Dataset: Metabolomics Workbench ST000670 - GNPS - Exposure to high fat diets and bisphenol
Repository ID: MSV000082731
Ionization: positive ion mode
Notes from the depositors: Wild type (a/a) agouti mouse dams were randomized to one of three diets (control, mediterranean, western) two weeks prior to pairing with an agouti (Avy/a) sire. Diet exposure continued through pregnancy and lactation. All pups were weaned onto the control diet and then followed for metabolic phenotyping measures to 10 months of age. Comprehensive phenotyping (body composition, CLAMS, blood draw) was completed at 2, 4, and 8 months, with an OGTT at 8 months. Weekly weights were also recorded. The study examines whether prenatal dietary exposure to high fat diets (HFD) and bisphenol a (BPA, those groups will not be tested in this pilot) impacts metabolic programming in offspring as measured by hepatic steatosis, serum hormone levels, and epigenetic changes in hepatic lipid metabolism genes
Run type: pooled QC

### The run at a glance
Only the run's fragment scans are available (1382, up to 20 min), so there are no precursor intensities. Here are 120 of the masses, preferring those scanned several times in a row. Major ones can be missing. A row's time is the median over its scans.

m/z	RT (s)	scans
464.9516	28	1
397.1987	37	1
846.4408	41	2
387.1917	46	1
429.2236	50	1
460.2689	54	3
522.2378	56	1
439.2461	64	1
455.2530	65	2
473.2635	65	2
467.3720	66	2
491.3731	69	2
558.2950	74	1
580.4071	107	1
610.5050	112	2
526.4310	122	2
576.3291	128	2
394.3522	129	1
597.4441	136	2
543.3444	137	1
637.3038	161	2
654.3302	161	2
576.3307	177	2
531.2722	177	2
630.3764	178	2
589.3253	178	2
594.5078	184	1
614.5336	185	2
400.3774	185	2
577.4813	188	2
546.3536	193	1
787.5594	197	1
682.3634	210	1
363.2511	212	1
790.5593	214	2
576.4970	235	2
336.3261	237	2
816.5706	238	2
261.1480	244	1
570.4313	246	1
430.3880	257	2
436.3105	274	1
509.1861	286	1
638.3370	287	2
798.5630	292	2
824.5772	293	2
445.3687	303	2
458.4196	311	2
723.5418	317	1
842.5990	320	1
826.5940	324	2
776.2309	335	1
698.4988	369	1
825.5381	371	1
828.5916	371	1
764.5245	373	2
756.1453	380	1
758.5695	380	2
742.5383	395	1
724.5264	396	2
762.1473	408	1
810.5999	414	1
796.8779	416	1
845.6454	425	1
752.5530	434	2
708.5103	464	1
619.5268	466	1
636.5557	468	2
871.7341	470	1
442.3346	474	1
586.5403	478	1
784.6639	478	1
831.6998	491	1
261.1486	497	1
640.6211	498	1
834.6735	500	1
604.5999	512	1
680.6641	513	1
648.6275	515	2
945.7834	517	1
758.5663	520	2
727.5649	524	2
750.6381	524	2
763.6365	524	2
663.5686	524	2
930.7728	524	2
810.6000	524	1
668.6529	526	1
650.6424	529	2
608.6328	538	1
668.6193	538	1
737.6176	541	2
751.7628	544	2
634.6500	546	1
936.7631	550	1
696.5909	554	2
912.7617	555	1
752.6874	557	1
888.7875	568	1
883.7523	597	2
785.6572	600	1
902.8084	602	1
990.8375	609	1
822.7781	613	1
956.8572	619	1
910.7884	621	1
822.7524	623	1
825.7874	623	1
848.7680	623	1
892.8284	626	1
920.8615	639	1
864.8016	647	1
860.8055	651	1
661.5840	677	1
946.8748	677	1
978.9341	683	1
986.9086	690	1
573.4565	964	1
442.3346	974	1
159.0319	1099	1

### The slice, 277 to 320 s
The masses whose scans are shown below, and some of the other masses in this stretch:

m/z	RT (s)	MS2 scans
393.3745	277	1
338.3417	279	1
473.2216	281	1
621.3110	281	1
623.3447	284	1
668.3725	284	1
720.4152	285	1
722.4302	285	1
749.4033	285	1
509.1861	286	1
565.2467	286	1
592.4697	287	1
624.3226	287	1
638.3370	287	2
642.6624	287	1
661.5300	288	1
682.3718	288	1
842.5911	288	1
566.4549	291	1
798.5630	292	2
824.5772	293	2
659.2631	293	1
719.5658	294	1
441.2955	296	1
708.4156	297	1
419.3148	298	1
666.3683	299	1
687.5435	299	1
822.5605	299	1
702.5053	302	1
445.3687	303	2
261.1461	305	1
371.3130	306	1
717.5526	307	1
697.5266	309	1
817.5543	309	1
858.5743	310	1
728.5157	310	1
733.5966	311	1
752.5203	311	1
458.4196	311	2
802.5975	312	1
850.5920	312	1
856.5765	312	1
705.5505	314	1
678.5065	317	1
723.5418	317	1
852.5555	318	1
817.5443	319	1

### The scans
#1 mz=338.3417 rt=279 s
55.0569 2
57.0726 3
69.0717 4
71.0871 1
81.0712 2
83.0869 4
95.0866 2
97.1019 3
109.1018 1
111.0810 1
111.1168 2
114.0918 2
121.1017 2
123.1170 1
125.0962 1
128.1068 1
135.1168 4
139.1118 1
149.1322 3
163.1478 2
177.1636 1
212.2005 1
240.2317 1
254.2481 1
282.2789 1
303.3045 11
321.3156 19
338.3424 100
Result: Ion formula C22H44NO+; adduct and structure open. (p = 1.00).
Annotated peaks:
338.3424 precursor
321.3156 C22H41O+ loss of NH3
303.3045 C22H39+ loss of H2O + NH3
282.2789 C18H36NO+ loss of C4H8
254.2481 C16H32NO+ loss of C6H12
240.2317 C15H30NO+ loss of C7H14
212.2005 C13H26NO+
177.1636 C13H21+
163.1478 C12H19+
149.1322 C11H17+
139.1118 C9H15O+
135.1168 C10H15+
128.1068 C7H14NO+
125.0962 C8H13O+
123.1170 C9H15+
121.1017 C9H13+
114.0918 C6H12NO+
111.1168 C8H15+
111.0810 C7H11O+
109.1018 C8H13+
97.1019 C7H13+

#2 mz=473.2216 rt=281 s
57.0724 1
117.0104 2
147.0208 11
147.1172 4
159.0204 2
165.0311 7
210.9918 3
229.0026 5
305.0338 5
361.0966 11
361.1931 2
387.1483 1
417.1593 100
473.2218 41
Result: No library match. Formula candidates: C23H39O6P2+, score 0.12. Losses from the precursor: C4H8 to 417.1593.

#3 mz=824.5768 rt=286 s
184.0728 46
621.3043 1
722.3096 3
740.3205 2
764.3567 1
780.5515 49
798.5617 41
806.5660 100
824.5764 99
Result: Likely formula C46H82NO9P ([M+H]+, ion C46H83NO9P+). (p = 0.90).
Annotated peaks:
824.5764 precursor
806.5660 C46H81NO8P+ loss of H2O
798.5617 C44H81NO9P+ loss of C2H2
780.5515 C44H79NO8P+ loss of C2H4O
184.0728 C5H15NO4P+

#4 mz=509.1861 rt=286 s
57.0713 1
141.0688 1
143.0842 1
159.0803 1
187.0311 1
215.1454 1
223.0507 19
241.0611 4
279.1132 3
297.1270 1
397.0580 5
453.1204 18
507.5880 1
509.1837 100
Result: Reads as metal adduct ion. (p = 0.66)

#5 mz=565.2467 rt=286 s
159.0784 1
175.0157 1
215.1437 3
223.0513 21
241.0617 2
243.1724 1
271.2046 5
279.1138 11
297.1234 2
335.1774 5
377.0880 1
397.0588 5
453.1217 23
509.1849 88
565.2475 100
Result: Best ion formula, uncertain: C29H43O7P2+. (p = 0.58).
Annotated peaks:
565.2475 precursor
509.1849 C25H35O7P2+ loss of C4H8
453.1217 C21H27O7P2+
397.0588 C17H19O7P2+
279.1138 C15H20O3P+
271.2046 C19H27O+
223.0513 C11H12O3P+

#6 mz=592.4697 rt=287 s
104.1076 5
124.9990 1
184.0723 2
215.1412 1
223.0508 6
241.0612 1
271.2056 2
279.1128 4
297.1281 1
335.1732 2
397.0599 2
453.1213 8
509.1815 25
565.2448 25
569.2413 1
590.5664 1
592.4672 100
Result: Best ion formula, uncertain: C32H67NO6P+.

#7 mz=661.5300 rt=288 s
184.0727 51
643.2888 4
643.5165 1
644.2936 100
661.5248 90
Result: Ion formula C36H74N2O6P+; adduct and structure open. A better scan would help confirm this.

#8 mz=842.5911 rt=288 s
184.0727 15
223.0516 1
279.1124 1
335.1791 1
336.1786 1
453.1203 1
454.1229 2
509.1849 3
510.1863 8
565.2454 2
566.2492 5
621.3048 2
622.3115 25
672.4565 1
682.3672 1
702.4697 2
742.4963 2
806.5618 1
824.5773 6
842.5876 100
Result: Best ion formula, uncertain: C46H85NO10P+.

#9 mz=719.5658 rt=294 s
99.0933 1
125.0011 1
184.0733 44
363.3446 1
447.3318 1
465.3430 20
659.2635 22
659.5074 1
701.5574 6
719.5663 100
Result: Likely formula C39H79N2O7P ([M+H]+, ion C39H80N2O7P+). (p = 0.89).
Annotated peaks:
719.5663 precursor
701.5574 C39H78N2O6P+ loss of H2O
465.3430 C23H50N2O5P+
184.0733 C5H15NO4P+

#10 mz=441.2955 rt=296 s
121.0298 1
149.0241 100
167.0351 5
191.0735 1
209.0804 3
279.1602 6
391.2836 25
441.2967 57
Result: Likely formula C26H42O4 ([M+Na]+, ion C26H42NaO4+). (p = 0.86). Class: Benzene and substituted derivatives. Another ion of the same compound would help confirm this.
Annotated peaks:
441.2967 precursor
279.1602 C16H23O4+
149.0241 C8H5O3+

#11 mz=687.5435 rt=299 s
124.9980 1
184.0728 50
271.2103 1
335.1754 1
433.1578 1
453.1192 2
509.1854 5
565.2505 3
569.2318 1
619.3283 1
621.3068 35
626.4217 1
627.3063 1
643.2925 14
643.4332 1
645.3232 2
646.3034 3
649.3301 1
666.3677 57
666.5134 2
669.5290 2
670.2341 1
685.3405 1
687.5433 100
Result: sphingomyelin; SM 33:2;O2; C38H75N2O6P; [M+H]+.
Annotated peaks:
687.5433 precursor
184.0728 C5H15NO4P+

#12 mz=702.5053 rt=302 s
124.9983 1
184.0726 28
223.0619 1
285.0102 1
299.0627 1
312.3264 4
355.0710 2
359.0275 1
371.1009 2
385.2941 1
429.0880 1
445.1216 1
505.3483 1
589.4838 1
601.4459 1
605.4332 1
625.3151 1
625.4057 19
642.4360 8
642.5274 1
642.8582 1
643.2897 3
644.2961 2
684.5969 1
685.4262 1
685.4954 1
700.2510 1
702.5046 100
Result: Fragments are those of a phosphatidylcholine. Mass fits PC 30:2, C38H72NO8P, as [M+H]+.
Annotated peaks:
702.5046 precursor
385.2941 C22H41O5+
312.3264 C20H42NO+
184.0726 C5H15NO4P+

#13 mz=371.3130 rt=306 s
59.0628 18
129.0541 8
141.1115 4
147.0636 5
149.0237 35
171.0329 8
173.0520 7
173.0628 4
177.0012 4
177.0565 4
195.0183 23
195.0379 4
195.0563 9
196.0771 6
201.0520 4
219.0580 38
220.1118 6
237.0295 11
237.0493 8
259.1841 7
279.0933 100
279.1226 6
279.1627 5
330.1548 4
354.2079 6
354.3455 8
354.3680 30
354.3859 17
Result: Likely formula C22H42O4 ([M+H]+, ion C22H43O4+). Much of the strong signal is not assigned to this ion.

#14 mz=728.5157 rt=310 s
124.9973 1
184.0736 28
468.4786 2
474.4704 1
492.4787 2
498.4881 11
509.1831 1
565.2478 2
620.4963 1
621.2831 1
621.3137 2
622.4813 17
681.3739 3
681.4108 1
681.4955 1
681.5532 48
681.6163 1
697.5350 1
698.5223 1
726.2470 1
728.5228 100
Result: Best ion formula, uncertain: C40H75NO8P+. A better scan would help confirm this. (p = 0.78).
Annotated peaks:
728.5228 precursor
498.4881 C31H64NO3+
184.0736 C5H15NO4P+

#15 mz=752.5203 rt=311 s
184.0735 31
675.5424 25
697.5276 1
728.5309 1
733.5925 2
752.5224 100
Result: Fragments are those of a phosphatidylcholine. Mass fits PC 34:5, C42H74NO8P, as [M+H]+.
Annotated peaks:
752.5224 precursor
184.0735 C5H15NO4P+

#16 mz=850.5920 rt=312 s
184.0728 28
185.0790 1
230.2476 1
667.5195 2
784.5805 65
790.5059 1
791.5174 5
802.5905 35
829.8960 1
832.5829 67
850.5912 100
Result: A weak lead: PC 40:6;O, C48H84NO9P, [M+H]+. (p = 0.62).
Annotated peaks:
850.5912 precursor
832.5829 C48H83NO8P+ loss of H2O
791.5174 C45H76O9P+ loss of C3H9N
784.5805 C44H83NO8P+ loss of C4H2O
184.0728 C5H15NO4P+

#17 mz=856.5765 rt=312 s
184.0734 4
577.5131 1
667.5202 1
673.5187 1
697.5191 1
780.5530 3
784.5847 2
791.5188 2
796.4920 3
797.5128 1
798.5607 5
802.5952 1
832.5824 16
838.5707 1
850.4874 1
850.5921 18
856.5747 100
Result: Best ion formula, uncertain: C44H83NNaO13+. Another ion of the same compound would help confirm this.

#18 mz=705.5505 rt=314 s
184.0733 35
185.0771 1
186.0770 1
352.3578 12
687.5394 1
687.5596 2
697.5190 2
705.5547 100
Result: A weak lead: SM 33:1;O3, C38H77N2O7P, [M+H]+. (p = 0.56).
Annotated peaks:
705.5547 precursor
352.3578 C23H46NO+
184.0733 C5H15NO4P+

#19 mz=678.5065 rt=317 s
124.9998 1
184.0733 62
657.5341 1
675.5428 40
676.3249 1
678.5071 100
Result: PC 28:0, C36H72NO8P, [M+H]+; phosphatidylcholine by its class-specific fragments.
Annotated peaks:
678.5071 precursor
184.0733 C5H15NO4P+

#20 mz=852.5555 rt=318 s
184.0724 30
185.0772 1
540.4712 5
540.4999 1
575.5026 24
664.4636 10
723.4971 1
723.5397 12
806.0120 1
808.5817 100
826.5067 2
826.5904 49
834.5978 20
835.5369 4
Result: Best ion formula, uncertain: C43H83NO13P+. A better scan would help confirm this.

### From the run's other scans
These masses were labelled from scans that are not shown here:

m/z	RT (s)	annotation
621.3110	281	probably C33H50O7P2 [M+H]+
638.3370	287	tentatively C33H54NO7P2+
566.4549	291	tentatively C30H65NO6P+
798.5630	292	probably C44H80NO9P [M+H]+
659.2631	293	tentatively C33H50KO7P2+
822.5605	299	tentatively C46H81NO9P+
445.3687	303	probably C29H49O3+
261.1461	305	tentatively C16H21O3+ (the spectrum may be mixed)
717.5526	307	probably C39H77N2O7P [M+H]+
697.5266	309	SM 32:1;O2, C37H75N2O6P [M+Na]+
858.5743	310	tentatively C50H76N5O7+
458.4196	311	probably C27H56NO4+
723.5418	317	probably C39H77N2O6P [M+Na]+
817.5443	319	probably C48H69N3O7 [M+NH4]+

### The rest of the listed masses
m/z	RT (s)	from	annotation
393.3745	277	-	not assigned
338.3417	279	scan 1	C22H44NO+
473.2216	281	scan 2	not assigned
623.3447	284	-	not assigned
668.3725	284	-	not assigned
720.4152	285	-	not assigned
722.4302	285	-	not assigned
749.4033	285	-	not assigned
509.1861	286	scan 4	probably a metal adduct ion
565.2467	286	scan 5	tentatively C29H43O7P2+
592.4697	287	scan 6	tentatively C32H67NO6P+
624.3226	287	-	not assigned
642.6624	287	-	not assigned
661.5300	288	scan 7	probably C36H74N2O6P+
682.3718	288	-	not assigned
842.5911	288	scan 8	tentatively C46H85NO10P+
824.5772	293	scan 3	probably C46H82NO9P [M+H]+
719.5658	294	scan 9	probably C39H79N2O7P [M+H]+
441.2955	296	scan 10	probably C26H42O4 [M+Na]+
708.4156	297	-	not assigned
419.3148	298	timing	probably [M+H]+ of the molecule that gives 441.2955 (C26H42O4)
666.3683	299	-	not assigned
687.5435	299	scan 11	SM 33:2;O2, C38H75N2O6P [M+H]+
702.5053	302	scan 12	PC 30:2, C38H72NO8P [M+H]+
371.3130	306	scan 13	probably C22H42O4 [M+H]+ (the spectrum may be mixed)
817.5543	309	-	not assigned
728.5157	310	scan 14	tentatively C40H75NO8P+
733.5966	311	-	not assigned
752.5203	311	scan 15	PC 34:5, C42H74NO8P [M+H]+
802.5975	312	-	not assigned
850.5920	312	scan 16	tentatively PC 40:6;O, C48H84NO9P [M+H]+
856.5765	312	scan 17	tentatively C44H83NNaO13+
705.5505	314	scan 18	tentatively SM 33:1;O3, C38H77N2O7P [M+H]+
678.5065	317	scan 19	PC 28:0, C36H72NO8P [M+H]+
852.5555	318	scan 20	tentatively C43H83NO13P+

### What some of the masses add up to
- At 296 s, 2 masses probably come from one molecule, C26H42O4: 441.2955 [M+Na]+ and 419.3148 [M+H]+.